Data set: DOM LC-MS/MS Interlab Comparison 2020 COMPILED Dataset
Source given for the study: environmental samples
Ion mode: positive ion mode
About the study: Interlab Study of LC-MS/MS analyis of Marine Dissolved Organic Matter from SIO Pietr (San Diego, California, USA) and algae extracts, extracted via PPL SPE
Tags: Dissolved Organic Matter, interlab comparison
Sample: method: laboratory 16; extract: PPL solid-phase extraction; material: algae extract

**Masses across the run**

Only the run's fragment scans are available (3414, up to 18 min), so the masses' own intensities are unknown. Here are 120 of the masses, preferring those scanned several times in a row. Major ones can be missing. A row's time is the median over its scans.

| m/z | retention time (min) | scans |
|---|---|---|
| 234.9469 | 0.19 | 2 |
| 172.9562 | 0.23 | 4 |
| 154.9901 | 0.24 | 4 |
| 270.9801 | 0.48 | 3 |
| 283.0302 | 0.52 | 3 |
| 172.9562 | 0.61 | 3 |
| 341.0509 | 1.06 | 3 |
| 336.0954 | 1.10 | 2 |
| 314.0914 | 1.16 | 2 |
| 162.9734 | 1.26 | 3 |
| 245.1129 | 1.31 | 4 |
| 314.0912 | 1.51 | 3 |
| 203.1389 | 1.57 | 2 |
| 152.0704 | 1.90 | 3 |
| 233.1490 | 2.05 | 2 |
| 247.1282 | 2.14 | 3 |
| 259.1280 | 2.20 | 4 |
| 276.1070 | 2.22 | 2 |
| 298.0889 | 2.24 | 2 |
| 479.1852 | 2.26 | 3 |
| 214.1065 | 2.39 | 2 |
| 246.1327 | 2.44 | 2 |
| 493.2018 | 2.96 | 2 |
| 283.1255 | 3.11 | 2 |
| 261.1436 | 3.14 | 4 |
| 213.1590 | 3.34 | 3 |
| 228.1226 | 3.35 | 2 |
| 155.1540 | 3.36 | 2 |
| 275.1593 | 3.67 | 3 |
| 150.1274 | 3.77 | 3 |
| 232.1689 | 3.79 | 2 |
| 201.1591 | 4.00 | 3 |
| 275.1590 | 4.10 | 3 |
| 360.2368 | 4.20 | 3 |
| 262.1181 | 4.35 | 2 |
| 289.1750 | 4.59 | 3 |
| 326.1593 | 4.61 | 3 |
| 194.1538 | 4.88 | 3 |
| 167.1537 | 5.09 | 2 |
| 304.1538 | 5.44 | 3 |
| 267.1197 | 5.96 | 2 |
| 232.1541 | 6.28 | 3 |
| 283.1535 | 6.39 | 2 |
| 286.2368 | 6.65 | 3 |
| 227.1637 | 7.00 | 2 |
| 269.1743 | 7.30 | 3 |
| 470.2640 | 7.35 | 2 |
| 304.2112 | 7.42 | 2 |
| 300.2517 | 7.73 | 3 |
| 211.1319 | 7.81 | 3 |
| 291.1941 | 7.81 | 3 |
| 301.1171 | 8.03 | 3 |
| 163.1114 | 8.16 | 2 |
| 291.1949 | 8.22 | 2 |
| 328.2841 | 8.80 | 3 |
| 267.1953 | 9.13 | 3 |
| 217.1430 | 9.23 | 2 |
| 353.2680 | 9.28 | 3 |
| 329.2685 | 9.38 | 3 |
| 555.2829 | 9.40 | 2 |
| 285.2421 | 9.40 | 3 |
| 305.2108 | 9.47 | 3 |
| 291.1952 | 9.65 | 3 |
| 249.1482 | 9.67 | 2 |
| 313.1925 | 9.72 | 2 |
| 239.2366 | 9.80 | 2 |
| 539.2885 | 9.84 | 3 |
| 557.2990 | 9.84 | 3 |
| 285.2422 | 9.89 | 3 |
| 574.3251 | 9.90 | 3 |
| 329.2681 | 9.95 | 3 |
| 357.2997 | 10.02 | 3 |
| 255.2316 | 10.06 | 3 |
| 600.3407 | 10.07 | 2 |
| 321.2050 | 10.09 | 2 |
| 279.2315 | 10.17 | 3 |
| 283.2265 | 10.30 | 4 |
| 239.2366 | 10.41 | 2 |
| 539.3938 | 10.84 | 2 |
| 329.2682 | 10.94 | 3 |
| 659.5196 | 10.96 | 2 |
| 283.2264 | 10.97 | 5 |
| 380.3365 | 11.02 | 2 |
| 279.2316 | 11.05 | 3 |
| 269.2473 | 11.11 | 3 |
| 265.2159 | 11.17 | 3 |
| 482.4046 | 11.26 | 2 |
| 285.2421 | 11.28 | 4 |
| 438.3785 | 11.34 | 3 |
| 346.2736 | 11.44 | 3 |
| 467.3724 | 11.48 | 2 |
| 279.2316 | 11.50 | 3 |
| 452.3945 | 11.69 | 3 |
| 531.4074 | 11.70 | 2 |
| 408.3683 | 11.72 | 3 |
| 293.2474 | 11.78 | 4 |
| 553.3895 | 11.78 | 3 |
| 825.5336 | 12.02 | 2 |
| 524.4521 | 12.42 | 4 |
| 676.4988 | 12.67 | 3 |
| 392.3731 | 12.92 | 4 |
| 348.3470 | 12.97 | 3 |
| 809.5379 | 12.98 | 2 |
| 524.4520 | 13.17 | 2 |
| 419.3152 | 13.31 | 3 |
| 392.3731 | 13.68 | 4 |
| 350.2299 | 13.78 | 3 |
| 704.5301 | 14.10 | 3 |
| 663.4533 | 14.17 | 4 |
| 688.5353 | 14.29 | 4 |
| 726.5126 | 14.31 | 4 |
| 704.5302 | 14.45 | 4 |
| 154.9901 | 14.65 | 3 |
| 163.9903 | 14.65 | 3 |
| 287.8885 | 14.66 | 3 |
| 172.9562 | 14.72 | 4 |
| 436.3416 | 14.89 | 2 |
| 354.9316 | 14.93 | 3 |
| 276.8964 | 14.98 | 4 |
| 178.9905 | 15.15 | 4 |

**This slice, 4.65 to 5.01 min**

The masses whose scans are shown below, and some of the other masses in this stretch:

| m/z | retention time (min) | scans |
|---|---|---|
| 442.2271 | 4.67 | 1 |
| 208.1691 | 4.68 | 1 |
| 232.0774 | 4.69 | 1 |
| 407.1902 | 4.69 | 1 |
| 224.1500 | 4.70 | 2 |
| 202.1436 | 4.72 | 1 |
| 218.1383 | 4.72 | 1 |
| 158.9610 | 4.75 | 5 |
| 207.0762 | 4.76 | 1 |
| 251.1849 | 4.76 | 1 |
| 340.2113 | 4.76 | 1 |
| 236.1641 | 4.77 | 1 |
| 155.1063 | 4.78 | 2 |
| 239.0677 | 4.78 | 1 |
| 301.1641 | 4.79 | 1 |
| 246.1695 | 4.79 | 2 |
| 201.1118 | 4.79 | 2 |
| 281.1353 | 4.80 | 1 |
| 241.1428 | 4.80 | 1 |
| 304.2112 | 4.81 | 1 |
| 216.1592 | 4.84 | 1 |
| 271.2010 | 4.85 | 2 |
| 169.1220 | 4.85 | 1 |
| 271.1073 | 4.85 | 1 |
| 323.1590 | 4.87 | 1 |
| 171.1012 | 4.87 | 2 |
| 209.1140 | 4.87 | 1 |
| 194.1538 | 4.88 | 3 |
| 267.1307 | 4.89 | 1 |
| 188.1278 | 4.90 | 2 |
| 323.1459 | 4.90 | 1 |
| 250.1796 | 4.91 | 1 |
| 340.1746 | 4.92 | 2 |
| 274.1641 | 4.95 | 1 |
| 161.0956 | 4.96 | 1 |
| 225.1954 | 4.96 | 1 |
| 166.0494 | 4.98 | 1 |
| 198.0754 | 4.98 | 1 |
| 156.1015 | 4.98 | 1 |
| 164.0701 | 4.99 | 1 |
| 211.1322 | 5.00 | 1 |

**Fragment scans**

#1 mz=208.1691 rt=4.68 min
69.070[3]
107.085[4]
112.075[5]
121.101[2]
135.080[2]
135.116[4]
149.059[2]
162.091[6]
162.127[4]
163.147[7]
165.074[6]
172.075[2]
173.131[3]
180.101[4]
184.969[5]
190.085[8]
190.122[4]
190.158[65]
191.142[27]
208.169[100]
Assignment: Assigned product ions: 191.142 C13H19O+, 190.158 C13H20N+, 163.147 C12H19+. C13H22NO+; most likely C13H21NO as [M+H]+. No structure assigned.

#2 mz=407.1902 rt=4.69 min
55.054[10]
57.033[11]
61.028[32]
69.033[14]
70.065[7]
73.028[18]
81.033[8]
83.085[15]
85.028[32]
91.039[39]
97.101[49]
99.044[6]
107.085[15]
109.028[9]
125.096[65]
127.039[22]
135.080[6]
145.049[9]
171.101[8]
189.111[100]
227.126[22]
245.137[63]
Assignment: Fragments: 245.137 C12H21O5+, 189.111 C9H17O4+, 125.096 C8H13O+, 97.101 C7H13+, 91.039 C3H7O3+, 61.028 C2H5O2+. Ion formula C18H31O10+; adduct and structure open.

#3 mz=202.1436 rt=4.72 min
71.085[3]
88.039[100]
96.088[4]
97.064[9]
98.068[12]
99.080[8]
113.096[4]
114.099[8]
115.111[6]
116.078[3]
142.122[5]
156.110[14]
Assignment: Assigned ions: 142.122 C8H16NO+, 115.111 C7H15O+, 99.080 C6H11O+, 97.064 C6H9O+, 88.039 C3H6NO2+. C10H20NO3+; most likely C10H19NO3 as [M+H]+. No structure assigned.

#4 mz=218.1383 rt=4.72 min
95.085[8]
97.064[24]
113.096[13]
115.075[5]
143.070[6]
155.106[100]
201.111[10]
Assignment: Fragment formulas: 155.106 C9H15O2+, 113.096 C7H13O+, 97.064 C6H9O+. Ion formula C10H20NO4+; adduct and structure open.

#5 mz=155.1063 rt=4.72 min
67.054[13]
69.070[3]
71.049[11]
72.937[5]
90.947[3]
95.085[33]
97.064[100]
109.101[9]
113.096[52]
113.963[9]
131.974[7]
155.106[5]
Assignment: Fragments: 113.096 C7H13O+, 97.064 C6H9O+. Ion formula C9H15O2+; adduct and structure open.

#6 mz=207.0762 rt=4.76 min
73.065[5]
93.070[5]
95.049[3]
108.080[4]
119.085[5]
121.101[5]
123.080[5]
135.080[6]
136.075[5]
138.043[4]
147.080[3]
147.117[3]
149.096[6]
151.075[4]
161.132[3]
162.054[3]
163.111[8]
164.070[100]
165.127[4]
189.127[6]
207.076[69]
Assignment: Ion formula C10H11N2O3+; adduct and structure open. Possibly formed in the source.

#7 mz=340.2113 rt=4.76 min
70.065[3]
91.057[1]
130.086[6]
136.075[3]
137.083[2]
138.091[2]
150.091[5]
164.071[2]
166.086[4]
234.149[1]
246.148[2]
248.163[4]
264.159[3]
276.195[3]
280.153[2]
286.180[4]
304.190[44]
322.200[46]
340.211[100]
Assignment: Fragment formulas: 322.200 C18H28NO4+, 304.190 C18H26NO3+, 286.180 C18H24NO2+, 248.163 C15H22NO2+, 150.091 C9H12NO+, 130.086 C6H12NO2+. Ion formula C18H30NO5+; adduct and structure open.

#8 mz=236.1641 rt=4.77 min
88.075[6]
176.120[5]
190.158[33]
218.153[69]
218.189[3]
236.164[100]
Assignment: Assigned ions: 218.153 C14H20NO+, 190.158 C13H20N+, 88.075 C4H10NO+. C14H22NO2+; most likely C14H21NO2 as [M+H]+. No structure assigned. Likely class: Pyridines and derivatives.

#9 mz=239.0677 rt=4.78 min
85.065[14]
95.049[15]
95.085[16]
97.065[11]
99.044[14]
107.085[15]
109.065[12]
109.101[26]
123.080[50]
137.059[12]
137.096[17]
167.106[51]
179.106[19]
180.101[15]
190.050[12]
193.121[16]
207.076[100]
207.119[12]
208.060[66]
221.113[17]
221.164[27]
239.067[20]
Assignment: Low-mass fragments fit 109.065 C7H9O+, 99.044 C5H7O2+, 95.085 C7H11+, 95.049 C6H7O+, 85.065 C5H9O+.

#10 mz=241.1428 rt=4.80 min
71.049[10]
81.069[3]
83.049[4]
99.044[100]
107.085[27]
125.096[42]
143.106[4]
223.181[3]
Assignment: Peaks explained: 125.096 C8H13O+, 107.085 C8H11+, 99.044 C5H7O2+. C13H21O4+; most likely C13H20O4 as [M+H]+. No structure assigned.
Structure candidates for C13H20O4 [M+H]+, most likely first:
- 0.13 6,6-dimethylundecane-2,5,7,10-tetrone, CC(=O)CCC(=O)C(C)(C)C(=O)CCC(C)=O (in silico)
- 0.08 tridecane-2,5,9,12-tetrone, CC(=O)CCC(=O)CCCC(=O)CCC(C)=O
- 0.03 CC12CCC3(OO1)C(C)(C)CCC(=O)C3(C)O2
- 0.76 something else

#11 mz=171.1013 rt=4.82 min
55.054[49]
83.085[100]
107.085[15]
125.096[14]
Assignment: Peaks explained: 125.096 C8H13O+, 107.085 C8H11+, 83.085 C6H11+, 55.054 C4H7+. Ion formula C9H15O3+; adduct and structure open.

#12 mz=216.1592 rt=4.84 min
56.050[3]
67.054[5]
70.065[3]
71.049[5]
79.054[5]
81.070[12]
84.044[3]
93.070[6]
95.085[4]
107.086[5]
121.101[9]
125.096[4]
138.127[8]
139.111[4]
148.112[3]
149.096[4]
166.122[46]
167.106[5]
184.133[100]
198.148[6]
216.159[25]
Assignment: Assigned product ions: 184.133 C10H18NO2+, 166.122 C10H16NO+, 121.101 C9H13+, 81.070 C6H9+. C11H22NO3+; most likely C11H21NO3 as [M+H]+. No structure assigned.

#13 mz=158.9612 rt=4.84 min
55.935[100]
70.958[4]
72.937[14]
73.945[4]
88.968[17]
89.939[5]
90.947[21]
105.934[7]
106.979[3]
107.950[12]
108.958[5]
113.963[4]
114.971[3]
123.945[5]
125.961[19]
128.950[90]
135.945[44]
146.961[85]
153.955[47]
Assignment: Reads as inorganic or metal-containing ion.

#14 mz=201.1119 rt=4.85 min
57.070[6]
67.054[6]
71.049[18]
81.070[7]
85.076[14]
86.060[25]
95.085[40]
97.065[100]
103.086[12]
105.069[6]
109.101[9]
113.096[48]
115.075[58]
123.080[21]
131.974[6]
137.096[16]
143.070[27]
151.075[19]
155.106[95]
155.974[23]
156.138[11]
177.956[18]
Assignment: Assigned ions: 155.106 C9H15O2+, 97.065 C6H9O+. Ion formula C10H17O4+; adduct and structure open.

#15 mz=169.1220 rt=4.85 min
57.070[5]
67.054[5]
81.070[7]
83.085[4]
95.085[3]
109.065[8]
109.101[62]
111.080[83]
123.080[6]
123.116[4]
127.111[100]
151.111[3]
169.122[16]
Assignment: Assigned product ions: 127.111 C8H15O+, 111.080 C7H11O+. Ion formula C10H17O2+; adduct and structure open.

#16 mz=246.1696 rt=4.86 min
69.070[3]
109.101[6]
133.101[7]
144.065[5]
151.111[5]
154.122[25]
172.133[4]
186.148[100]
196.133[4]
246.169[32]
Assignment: Fragments: 186.148 C10H20NO2+, 154.122 C9H16NO+, 133.101 C10H13+. Ion formula C12H24NO4+; adduct and structure open. Likely class: Carboxylic acids and derivatives.

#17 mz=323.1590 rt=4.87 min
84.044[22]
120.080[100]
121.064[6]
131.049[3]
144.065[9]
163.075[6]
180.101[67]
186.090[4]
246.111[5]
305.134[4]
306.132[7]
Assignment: Fragments: 180.101 C10H14NO2+, 163.075 C10H11O2+, 144.065 C6H10NO3+, 131.049 C9H7O+, 121.064 C8H9O+, 120.080 C8H10N+. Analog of 3-amino-4-((1-methoxy-1-oxo-3-phenylpropan-2-yl)amino)-2-oxobutanoic acid pentanoyl chloride (CCCCC(=O)NC(CNC(Cc1ccccc1)C(=O)OC)C(=O)C(=O)O); mass difference -56.0262, -C3H4O. Ion C16H23N2O5+, neutral C16H22N2O5. The scaffold is a hypothesis.

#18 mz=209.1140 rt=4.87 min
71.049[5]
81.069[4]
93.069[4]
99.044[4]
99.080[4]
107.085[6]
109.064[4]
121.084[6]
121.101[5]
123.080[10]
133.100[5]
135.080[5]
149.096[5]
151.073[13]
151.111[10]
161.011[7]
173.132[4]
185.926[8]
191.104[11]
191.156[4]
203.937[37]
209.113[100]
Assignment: Neutral losses: H2O to 191.104. Low-mass fragments fit 135.080 C9H11O+, 99.080 C6H11O+, 99.044 C5H7O2+, 81.069 C6H9+, 71.049 C4H7O+.

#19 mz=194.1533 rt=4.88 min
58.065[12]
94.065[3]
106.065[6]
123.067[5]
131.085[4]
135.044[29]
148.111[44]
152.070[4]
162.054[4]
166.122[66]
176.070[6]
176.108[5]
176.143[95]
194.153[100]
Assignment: Peaks explained: 176.143 C12H18N+, 166.122 C10H16NO+. C12H20NO+; most likely C12H19NO as [M+H]+. No structure assigned.

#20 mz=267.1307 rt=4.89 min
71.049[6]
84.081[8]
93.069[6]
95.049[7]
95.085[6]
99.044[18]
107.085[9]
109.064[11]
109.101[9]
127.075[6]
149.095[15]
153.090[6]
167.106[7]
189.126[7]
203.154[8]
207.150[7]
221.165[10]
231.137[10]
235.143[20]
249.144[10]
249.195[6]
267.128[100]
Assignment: Low-mass fragments fit 109.101 C8H13+, 109.064 C7H9O+, 107.085 C8H11+, 99.044 C5H7O2+, 84.081 C5H10N+. Often a marker: 84.081 (lysine or pipecolate immonium); isomers are possible.

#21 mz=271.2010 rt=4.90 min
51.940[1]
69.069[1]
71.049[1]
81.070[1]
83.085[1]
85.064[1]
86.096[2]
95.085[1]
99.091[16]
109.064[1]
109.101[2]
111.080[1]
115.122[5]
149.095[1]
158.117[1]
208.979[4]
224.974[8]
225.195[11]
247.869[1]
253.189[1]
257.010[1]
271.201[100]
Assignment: Neutral losses: CH2O2 to 225.195. Peaks explained: 225.195 C13H25N2O+, 115.122 C6H15N2+, 109.101 C8H13+, 99.091 C5H11N2+. C14H27N2O3+; most likely C14H26N2O3 as [M+H]+. No structure assigned.

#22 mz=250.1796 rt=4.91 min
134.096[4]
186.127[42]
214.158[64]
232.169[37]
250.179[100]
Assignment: Peaks explained: 214.158 C15H20N+, 186.127 C13H16N+. C15H24NO2+; most likely C15H23NO2 as [M+H]+. No structure assigned.

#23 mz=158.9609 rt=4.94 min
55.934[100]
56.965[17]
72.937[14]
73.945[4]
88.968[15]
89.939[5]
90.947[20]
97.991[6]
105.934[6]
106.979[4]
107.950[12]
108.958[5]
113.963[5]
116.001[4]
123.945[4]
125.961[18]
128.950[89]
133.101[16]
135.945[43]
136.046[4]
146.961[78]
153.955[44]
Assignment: Reads as inorganic or metal-containing ion.

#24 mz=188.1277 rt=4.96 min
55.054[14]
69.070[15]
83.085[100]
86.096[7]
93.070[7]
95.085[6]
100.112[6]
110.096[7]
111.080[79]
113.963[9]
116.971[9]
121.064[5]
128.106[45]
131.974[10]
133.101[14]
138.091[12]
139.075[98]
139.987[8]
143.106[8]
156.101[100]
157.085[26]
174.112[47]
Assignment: Fragment formulas: 156.101 C8H14NO2+, 83.085 C6H11+. C9H18NO3+; most likely C9H17NO3 as [M+H]+. No structure assigned. Likely class: Fatty Acyls.
Structure candidates for C9H17NO3 [M+H]+, most likely first:
- 0.18 methyl 8-amino-8-oxooctanoate, COC(=O)CCCCCCC(N)=O
- 0.04 9-amino-9-oxononanoic acid, NC(=O)CCCCCCCC(=O)O
- 0.78 something else

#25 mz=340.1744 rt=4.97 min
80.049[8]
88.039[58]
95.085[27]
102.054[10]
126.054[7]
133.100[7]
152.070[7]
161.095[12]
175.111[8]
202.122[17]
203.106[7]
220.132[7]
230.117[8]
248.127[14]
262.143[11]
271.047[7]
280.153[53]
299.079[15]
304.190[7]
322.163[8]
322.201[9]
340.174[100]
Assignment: Assigned ions: 280.153 C15H22NO4+, 88.039 C3H6NO2+. C17H26NO6+; most likely C17H25NO6 as [M+H]+. No structure assigned. Likely class: Carboxylic acids and derivatives.

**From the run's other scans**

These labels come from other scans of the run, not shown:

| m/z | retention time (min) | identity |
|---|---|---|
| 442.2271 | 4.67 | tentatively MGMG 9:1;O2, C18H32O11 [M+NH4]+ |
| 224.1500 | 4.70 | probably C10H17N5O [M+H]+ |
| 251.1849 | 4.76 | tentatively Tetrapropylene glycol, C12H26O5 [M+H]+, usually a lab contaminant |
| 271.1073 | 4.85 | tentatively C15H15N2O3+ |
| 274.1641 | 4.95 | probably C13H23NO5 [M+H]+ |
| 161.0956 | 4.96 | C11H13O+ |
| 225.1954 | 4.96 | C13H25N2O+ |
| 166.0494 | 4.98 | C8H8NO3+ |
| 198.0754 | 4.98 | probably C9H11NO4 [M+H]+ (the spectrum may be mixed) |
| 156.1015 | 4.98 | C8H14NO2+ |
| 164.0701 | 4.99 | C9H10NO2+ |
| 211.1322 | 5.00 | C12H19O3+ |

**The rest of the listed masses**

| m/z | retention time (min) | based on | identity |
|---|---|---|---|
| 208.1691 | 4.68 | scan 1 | probably C13H21NO [M+H]+ |
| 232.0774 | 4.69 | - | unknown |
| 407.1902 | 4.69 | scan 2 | C18H31O10+ |
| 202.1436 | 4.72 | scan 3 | probably C10H19NO3 [M+H]+ |
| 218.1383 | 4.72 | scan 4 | C10H20NO4+ |
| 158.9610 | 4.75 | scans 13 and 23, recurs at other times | probably an inorganic or metal-containing ion (perhaps background, or a peak's tail) |
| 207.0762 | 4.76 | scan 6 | probably C10H11N2O3+ |
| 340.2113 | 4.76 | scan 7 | C18H30NO5+ |
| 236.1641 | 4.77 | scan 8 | probably C14H21NO2 [M+H]+ |
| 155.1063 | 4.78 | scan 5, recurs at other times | C9H15O2+ (perhaps background, or a peak's tail) |
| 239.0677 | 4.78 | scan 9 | unknown |
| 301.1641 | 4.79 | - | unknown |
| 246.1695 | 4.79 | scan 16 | C12H24NO4+ |
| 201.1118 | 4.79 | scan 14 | C10H17O4+ |
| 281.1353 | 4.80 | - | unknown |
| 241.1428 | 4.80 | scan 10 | probably C13H20O4 [M+H]+ |
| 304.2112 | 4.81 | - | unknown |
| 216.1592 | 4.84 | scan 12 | probably C11H21NO3 [M+H]+ |
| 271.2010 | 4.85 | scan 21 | probably C14H26N2O3 [M+H]+ |
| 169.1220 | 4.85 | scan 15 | C10H17O2+ |
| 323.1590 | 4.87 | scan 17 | C16H23N2O5+ |
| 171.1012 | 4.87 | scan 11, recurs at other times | C9H15O3+ (perhaps background, or a peak's tail) |
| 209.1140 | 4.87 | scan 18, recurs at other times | unknown (perhaps background, or a peak's tail) |
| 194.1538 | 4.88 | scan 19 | probably C12H19NO [M+H]+ |
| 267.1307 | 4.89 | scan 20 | unknown |
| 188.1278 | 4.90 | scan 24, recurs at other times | probably C9H17NO3 [M+H]+ (perhaps background, or a peak's tail) |
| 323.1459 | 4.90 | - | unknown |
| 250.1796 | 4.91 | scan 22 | probably C15H23NO2 [M+H]+ |
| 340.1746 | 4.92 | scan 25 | probably C17H25NO6 [M+H]+ |